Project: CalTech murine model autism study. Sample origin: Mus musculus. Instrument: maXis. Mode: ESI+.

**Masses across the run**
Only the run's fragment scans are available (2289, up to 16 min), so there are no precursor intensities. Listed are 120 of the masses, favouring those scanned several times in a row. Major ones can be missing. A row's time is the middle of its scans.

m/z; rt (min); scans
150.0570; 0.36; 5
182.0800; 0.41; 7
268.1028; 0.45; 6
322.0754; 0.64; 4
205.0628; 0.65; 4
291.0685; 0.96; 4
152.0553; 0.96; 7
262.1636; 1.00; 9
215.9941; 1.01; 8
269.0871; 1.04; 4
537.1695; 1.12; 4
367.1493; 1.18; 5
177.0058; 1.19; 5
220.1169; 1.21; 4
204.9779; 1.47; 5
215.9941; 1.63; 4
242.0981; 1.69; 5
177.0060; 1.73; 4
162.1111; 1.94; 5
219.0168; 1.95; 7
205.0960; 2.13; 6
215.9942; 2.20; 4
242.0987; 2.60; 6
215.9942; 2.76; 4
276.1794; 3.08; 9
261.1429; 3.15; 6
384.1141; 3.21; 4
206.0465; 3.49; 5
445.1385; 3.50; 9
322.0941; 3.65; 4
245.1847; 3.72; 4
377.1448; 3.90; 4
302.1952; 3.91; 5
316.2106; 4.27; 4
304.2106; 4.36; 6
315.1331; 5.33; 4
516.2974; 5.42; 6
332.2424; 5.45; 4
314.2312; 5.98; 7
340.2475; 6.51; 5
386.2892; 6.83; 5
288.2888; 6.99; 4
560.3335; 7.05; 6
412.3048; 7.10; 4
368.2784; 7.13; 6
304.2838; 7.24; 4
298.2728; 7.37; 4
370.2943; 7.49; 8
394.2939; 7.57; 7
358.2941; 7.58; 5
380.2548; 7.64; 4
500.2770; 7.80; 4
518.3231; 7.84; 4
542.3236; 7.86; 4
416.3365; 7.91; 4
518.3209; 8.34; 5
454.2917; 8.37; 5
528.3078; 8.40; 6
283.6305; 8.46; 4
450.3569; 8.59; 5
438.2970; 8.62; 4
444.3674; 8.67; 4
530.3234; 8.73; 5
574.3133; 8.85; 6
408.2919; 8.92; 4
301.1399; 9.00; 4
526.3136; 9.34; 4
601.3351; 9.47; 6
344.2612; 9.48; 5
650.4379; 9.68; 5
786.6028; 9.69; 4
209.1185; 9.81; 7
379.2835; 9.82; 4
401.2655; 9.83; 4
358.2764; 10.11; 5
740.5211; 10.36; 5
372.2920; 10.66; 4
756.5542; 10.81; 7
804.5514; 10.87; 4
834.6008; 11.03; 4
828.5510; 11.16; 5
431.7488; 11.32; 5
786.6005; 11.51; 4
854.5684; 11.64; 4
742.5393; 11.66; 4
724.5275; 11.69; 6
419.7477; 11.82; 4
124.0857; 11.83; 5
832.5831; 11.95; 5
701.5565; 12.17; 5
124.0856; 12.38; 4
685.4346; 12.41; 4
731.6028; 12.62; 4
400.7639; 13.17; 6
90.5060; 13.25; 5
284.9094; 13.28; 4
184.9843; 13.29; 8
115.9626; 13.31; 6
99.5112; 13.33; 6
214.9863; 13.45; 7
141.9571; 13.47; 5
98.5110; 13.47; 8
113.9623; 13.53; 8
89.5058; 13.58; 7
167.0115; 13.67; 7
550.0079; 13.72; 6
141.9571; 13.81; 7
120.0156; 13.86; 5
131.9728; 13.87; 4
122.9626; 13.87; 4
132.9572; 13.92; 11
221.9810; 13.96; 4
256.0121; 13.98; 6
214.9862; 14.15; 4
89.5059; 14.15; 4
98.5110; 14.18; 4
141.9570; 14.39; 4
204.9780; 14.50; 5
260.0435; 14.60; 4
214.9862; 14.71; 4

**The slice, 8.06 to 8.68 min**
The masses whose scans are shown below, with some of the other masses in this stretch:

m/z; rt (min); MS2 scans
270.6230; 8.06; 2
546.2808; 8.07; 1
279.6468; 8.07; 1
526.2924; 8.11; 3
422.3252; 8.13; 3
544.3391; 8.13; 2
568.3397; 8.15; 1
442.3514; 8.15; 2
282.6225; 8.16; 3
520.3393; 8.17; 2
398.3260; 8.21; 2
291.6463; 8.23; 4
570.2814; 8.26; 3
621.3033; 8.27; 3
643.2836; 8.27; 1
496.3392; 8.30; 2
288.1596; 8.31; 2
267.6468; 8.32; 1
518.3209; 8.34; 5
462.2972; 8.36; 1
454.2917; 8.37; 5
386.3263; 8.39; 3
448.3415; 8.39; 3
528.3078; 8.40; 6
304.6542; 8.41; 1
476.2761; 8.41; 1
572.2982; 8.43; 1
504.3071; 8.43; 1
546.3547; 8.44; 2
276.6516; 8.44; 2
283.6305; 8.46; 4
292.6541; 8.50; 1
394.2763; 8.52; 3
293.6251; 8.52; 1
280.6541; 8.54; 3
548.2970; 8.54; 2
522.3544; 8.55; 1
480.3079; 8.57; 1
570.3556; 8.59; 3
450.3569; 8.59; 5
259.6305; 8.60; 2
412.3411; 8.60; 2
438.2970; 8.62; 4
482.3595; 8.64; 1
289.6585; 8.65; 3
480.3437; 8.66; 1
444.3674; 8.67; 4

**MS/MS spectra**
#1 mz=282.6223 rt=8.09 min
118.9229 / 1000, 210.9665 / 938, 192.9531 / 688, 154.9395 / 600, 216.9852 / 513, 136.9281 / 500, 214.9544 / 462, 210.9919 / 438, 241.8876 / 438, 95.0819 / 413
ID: Reads as inorganic or metal-containing ion. A better scan would help confirm this. Confidence 0.78.

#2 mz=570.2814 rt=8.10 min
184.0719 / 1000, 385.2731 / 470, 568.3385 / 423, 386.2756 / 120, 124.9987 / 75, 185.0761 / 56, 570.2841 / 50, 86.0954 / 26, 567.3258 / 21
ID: Likely formula C28H44NO9P ([M+H]+, ion C28H45NO9P+). Confidence 0.86.
Peak formulas, by exact mass: m/z 570.2841 precursor | m/z 385.2731 C25H37O3+ | m/z 184.0719 C5H15NO4P+ | m/z 124.9987 C2H6O4P+

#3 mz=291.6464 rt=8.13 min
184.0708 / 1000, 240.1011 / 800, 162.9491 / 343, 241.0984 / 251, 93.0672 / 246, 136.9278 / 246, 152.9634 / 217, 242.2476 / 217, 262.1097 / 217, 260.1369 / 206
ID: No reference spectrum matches. Formula: undetermined.

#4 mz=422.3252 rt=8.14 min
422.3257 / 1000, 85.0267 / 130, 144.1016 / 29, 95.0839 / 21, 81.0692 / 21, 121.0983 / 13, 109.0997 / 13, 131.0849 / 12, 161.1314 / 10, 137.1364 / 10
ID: Composition C25H44NO4+; not identified further. A better scan would help confirm this.

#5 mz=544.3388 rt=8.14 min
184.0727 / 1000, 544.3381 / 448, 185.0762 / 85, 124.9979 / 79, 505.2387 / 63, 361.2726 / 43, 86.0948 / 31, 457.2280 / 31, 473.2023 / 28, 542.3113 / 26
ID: Likely formula C28H50NO7P ([M+H]+, ion C28H51NO7P+). A better scan would help confirm this. Confidence 0.78.
Peak formulas, by exact mass: m/z 544.3381 precursor | m/z 361.2726 C23H37O3+ | m/z 184.0727 C5H15NO4P+

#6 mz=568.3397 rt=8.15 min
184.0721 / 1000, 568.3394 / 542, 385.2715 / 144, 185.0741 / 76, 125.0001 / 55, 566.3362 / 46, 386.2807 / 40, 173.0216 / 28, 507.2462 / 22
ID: Likely formula C30H50NO7P ([M+H]+, ion C30H51NO7P+). Confidence 0.85. Class: Glycerophospholipids.
Peak formulas, by exact mass: m/z 568.3394 precursor | m/z 385.2715 C25H37O3+ | m/z 184.0721 C5H15NO4P+

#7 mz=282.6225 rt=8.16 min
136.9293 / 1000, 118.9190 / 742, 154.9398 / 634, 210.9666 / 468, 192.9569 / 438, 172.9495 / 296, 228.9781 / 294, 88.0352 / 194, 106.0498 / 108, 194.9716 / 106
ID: Reads as inorganic or metal-containing ion. Confidence 0.80.

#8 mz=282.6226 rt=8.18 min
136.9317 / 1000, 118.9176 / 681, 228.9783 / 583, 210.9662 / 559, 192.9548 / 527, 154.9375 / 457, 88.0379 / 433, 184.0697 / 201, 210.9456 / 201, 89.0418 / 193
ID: Reads as inorganic or metal-containing ion. A better scan would help confirm this. Confidence 0.78.

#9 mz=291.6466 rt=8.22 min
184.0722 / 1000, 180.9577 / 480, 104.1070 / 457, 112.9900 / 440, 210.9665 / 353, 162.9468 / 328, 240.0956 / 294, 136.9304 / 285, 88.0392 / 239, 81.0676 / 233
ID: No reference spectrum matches. Formula: undetermined. Fragments with one fitting formula: 88.0392 C3H6NO2+.

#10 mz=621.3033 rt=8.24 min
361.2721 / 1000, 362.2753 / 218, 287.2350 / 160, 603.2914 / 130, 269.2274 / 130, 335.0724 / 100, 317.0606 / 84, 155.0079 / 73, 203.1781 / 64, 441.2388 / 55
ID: Probably LPI 20:4, C29H49O12P, as [M+H]+. Confidence 0.88.
Peak formulas, by exact mass: m/z 603.2914 C29H48O11P+ (H2O lost) | m/z 441.2388 C23H38O6P+ | m/z 361.2721 C23H37O3+ | m/z 317.0606 C9H18O10P+ | m/z 287.2350 C20H31O+ | m/z 203.1781 C15H23+

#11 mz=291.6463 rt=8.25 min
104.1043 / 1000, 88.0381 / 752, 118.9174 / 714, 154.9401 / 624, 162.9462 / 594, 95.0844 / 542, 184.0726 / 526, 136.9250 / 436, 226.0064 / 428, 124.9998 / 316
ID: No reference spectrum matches. Formula: undetermined. Fragments with one fitting formula: 88.0381 C3H6NO2+.

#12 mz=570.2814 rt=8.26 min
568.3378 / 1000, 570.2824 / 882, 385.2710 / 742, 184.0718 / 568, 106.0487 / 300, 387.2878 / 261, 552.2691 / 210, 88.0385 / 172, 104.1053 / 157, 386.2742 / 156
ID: Composition C28H45NO9P+; not identified further. Confidence 0.96. Class: Glycerophospholipids.
Peak formulas, by exact mass: m/z 570.2824 precursor | m/z 552.2691 C28H43NO8P+ (H2O lost) | m/z 387.2878 C25H39O3+ | m/z 184.0718 C5H15NO4P+ | m/z 106.0487 C3H8NO3+ | m/z 88.0385 C3H6NO2+

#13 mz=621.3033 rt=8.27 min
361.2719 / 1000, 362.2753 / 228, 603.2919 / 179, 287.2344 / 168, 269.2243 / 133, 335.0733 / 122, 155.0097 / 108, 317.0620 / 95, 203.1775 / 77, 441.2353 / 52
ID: Probably LPI 20:4, C29H49O12P, as [M+H]+. Confidence 0.88.
Peak formulas, by exact mass: m/z 603.2919 C29H48O11P+ (H2O lost) | m/z 441.2353 C23H38O6P+ | m/z 361.2719 C23H37O3+ | m/z 287.2344 C20H31O+ | m/z 269.2243 C20H29+ | m/z 203.1775 C15H23+ | m/z 155.0097 C3H8O5P+

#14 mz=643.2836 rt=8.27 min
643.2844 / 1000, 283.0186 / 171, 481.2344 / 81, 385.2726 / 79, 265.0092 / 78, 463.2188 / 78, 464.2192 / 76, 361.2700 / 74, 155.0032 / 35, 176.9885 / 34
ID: Appears at about the same time as scan 10, and the two masses fit one molecule, C29H49O12P, as [M+H]+ there and [M+Na]+ here. A weak lead: LPI 20:4, C29H49O12P, [M+Na]+. Confidence 0.58.
Peak formulas, by exact mass: m/z 643.2844 precursor | m/z 481.2344 C25H38O7P+ | m/z 463.2188 C23H37NaO6P+ | m/z 385.2726 C25H37O3+

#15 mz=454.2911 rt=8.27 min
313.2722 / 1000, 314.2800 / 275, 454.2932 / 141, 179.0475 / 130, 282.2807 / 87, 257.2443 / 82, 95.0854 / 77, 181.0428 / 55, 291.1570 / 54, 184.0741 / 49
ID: LPE 16:0, C21H44NO7P, [M+H]+; lysophosphatidylethanolamine by its class-specific fragments.
Peak formulas, by exact mass: m/z 454.2932 precursor | m/z 313.2722 C19H37O3+ | m/z 257.2443 C16H33O2+ | m/z 95.0854 C7H11+

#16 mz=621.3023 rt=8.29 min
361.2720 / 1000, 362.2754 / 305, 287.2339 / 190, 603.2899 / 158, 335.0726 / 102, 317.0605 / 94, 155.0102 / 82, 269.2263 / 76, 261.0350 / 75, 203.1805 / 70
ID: Probably LPI 20:4, C29H49O12P, as [M+H]+. Confidence 0.84.
Peak formulas, by exact mass: m/z 603.2899 C29H48O11P+ (H2O lost) | m/z 361.2720 C23H37O3+ | m/z 317.0605 C9H18O10P+ | m/z 287.2339 C20H31O+ | m/z 269.2263 C20H29+ | m/z 261.0350 C6H14O9P+ | m/z 155.0102 C3H8O5P+

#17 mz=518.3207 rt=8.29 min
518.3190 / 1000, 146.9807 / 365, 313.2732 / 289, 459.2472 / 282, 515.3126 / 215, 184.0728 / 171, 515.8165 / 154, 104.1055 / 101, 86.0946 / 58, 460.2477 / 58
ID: Probably LPC 16:0, C24H50NO7P, as [M+Na]+. Confidence 0.85.
Peak formulas, by exact mass: m/z 518.3190 precursor | m/z 459.2472 C21H41NaO7P+ (C3H9N lost) | m/z 313.2732 C19H37O3+ | m/z 146.9807 C2H5NaO4P+ | m/z 104.1055 C5H14NO+

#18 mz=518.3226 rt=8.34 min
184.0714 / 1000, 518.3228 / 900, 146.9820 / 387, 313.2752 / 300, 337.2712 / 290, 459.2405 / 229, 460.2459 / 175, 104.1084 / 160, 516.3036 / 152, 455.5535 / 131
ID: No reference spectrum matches. Formula: undetermined.

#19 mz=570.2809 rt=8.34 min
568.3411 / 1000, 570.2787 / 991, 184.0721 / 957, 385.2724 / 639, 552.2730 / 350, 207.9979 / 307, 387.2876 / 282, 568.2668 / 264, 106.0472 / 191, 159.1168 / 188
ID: Composition C28H45NO9P+; not identified further. Confidence 0.96. Class: Glycerophospholipids.
Peak formulas, by exact mass: m/z 570.2787 precursor | m/z 387.2876 C25H39O3+ | m/z 385.2724 C25H37O3+ | m/z 184.0721 C5H15NO4P+ | m/z 159.1168 C12H15+

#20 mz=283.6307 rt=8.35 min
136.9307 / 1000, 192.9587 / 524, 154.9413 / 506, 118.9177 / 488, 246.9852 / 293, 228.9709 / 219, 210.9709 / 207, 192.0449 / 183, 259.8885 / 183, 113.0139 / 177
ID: Reads as inorganic or metal-containing ion. Confidence 0.65.

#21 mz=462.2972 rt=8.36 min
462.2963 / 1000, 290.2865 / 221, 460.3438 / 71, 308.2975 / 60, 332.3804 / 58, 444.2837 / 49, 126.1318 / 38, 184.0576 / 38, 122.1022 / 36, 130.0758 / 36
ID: Best ion formula, uncertain: C23H45NO6P+. A better scan would help confirm this.

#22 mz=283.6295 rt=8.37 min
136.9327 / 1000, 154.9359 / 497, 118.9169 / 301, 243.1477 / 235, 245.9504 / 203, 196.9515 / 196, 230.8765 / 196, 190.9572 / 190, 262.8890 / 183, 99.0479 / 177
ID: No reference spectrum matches. Formula: undetermined.

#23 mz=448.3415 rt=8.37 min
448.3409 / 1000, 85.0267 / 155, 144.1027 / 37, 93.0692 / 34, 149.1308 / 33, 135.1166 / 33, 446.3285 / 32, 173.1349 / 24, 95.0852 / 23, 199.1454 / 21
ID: Best ion formula, uncertain: C27H46NO4+.

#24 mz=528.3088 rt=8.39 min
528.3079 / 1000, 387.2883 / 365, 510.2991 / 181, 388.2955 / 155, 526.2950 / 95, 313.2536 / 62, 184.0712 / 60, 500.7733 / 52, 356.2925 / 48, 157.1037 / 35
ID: Best ion formula, uncertain: C27H47NO7P+. Confidence 0.80. Class: Glycerophospholipids.
Peak formulas, by exact mass: m/z 528.3079 precursor | m/z 388.2955 C21H43NO3P+ | m/z 387.2883 C25H39O3+ | m/z 356.2925 C24H38NO+ | m/z 184.0712 C5H15NO4P+

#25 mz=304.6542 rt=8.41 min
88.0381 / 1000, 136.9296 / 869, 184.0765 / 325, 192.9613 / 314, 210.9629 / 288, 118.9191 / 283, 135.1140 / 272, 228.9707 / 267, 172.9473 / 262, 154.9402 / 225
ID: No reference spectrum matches. Formula: undetermined. Fragments with one fitting formula: 88.0381 C3H6NO2+.

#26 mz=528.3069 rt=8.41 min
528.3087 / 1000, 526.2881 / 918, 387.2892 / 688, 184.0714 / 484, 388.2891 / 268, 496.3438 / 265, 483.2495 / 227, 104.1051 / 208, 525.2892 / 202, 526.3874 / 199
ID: Best ion formula, uncertain: C27H47NO7P+.

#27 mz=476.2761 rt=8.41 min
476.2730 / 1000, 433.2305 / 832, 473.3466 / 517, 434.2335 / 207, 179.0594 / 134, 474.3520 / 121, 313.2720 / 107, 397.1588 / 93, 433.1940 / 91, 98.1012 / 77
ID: Comes out with scan 15, and the two masses fit one molecule, C21H44NO7P, as [M+H]+ there and [M+Na]+ here. A weak lead: LPE 16:0, C21H44NO7P, [M+Na]+. A better scan would help confirm this. Confidence 0.69.
Peak formulas, by exact mass: m/z 476.2730 precursor | m/z 433.2305 C19H39NaO7P+ (C2H5N lost) | m/z 313.2720 C19H37O3+

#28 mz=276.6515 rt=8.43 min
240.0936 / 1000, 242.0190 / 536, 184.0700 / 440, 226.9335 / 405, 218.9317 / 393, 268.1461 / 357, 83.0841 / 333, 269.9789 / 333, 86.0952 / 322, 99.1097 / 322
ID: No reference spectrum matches. Formula: undetermined.

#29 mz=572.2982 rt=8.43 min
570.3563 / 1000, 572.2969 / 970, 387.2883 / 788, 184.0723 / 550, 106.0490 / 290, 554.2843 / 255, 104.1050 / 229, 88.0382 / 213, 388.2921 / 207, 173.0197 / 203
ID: Composition C28H47NO9P+; not identified further. Confidence 0.95. Class: Glycerophospholipids.
Peak formulas, by exact mass: m/z 572.2969 precursor | m/z 554.2843 C28H45NO8P+ (H2O lost) | m/z 387.2883 C25H39O3+ | m/z 184.0723 C5H15NO4P+ | m/z 173.0197 C3H10O6P+ | m/z 106.0490 C3H8NO3+ | m/z 88.0382 C3H6NO2+

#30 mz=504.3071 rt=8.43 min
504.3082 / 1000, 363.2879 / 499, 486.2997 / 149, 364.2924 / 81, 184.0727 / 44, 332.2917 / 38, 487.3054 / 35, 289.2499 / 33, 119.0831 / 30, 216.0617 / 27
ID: Best ion formula, uncertain: C25H47NO7P+. Confidence 0.74.
Peak formulas, by exact mass: m/z 504.3082 precursor | m/z 363.2879 C23H39O3+ | m/z 332.2917 C22H38NO+ | m/z 289.2499 C20H33O+ | m/z 216.0617 C5H15NO6P+ | m/z 184.0727 C5H15NO4P+

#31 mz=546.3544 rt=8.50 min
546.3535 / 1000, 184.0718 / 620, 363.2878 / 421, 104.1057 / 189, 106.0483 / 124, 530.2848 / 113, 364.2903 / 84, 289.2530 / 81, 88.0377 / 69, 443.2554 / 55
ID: Probably LPC 20:3, C28H52NO7P, as [M+H]+. Confidence 0.74.
Peak formulas, by exact mass: m/z 546.3535 precursor | m/z 363.2878 C23H39O3+ | m/z 184.0718 C5H15NO4P+ | m/z 106.0483 C3H8NO3+ | m/z 104.1057 C5H14NO+

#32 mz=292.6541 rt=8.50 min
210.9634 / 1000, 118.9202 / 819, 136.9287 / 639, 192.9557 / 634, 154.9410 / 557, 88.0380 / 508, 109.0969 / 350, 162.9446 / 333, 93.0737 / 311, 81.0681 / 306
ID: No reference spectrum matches. Formula: undetermined. Fragments with one fitting formula: 88.0380 C3H6NO2+.

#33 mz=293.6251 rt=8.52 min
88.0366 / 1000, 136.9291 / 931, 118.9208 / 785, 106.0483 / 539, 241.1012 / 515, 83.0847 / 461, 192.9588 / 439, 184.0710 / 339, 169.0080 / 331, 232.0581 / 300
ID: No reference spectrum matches. Formula: undetermined. Fragments with one fitting formula: 83.0847 C6H11+.

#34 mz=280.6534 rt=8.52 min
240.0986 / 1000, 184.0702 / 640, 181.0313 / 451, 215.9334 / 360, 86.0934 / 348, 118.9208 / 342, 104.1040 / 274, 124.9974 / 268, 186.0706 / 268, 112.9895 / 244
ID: Reads as inorganic or metal-containing ion. A better scan would help confirm this. Confidence 0.53.

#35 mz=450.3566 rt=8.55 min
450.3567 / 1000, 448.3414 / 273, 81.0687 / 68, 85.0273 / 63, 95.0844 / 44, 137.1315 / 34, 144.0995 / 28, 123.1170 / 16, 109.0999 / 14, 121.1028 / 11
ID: Best ion formula, uncertain: C27H48NO4+.

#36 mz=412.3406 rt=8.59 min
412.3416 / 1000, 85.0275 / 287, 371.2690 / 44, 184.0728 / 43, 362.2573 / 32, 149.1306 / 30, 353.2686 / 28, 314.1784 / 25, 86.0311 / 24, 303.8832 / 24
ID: Best ion formula, uncertain: C24H46NO4+. Confidence 0.53. Class: Fatty Acyls.
Peak formulas, by exact mass: m/z 412.3416 precursor | m/z 353.2686 C21H37O4+ (C3H9N lost) | m/z 149.1306 C11H17+ | m/z 85.0275 C4H5O2+

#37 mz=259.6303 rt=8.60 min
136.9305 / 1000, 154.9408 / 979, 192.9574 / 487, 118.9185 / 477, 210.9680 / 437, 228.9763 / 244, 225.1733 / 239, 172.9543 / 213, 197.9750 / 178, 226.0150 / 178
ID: Reads as inorganic or metal-containing ion. Confidence 0.65.

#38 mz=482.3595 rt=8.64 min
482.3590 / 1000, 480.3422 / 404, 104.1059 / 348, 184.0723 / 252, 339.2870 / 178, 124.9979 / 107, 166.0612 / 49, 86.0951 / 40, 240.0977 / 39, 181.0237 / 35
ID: Composition C24H53NO6P+; not identified further. Confidence 1.00. Class: Glycerophospholipids.
Peak formulas, by exact mass: m/z 482.3590 precursor | m/z 339.2870 C21H39O3+ | m/z 240.0977 C8H19NO5P+ | m/z 184.0723 C5H15NO4P+ | m/z 166.0612 C5H13NO3P+ | m/z 104.1059 C5H14NO+ | m/z 86.0951 C5H12N+

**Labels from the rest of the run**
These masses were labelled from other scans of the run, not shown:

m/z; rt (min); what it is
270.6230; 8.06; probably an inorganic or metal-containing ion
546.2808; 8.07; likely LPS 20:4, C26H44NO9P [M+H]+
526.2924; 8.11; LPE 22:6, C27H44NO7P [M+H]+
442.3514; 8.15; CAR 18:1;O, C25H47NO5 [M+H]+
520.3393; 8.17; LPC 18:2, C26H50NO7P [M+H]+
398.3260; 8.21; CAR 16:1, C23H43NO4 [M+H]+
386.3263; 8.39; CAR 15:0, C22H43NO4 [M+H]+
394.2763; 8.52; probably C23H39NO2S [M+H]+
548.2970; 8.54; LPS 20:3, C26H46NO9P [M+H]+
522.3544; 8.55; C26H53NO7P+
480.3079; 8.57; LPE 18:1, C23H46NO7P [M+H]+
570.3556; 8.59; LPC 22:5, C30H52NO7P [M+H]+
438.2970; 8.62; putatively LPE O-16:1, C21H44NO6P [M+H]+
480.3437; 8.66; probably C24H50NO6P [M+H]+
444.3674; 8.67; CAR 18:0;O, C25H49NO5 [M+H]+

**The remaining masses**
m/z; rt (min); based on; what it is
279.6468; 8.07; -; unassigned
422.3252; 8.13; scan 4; probably C25H44NO4+
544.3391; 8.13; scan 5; probably C28H50NO7P [M+H]+
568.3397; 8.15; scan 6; probably C30H50NO7P [M+H]+
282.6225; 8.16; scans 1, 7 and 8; probably an inorganic or metal-containing ion
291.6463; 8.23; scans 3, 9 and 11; unassigned
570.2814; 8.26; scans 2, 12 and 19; probably C28H44NO9P [M+H]+
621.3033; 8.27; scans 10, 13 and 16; likely LPI 20:4, C29H49O12P [M+H]+
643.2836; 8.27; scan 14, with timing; probably [M+Na]+ of the molecule that gives 621.3033 (likely LPI 20:4)
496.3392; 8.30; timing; probably [M+H]+ of the molecule that gives 518.3209 (likely LPC 16:0)
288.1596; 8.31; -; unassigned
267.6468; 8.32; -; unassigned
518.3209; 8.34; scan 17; likely LPC 16:0, C24H50NO7P [M+Na]+
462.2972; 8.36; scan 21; tentatively C23H45NO6P+
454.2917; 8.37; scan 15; LPE 16:0, C21H44NO7P [M+H]+
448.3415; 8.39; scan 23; tentatively C27H46NO4+
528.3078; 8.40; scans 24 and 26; tentatively C27H47NO7P+
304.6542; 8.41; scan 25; unassigned
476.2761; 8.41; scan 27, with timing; probably [M+Na]+ of the molecule that gives 454.2917 (LPE 16:0)
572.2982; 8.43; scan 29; C28H47NO9P+
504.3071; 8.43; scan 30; tentatively C25H47NO7P+
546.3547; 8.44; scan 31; likely LPC 20:3, C28H52NO7P [M+H]+
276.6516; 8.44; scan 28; unassigned
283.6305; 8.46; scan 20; probably an inorganic or metal-containing ion
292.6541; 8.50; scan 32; unassigned
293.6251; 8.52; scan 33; unassigned
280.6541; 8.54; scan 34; probably an inorganic or metal-containing ion
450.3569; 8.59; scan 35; tentatively C27H48NO4+
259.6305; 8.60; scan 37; probably an inorganic or metal-containing ion
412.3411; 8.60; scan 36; tentatively C24H46NO4+
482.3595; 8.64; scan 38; C24H53NO6P+
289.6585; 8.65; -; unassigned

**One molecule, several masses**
- At 8.27 min, 2 masses probably come from one molecule, likely LPI 20:4 (C29H49O12P): 621.3033 [M+H]+ and 643.2836 [M+Na]+.
- At 8.34 min, 2 masses probably come from one molecule, likely LPC 16:0 (C24H50NO7P): 518.3209 [M+Na]+ and 496.3392 [M+H]+.
- At 8.37 min, 2 masses probably come from one molecule, LPE 16:0 (C21H44NO7P): 454.2917 [M+H]+ and 476.2761 [M+Na]+.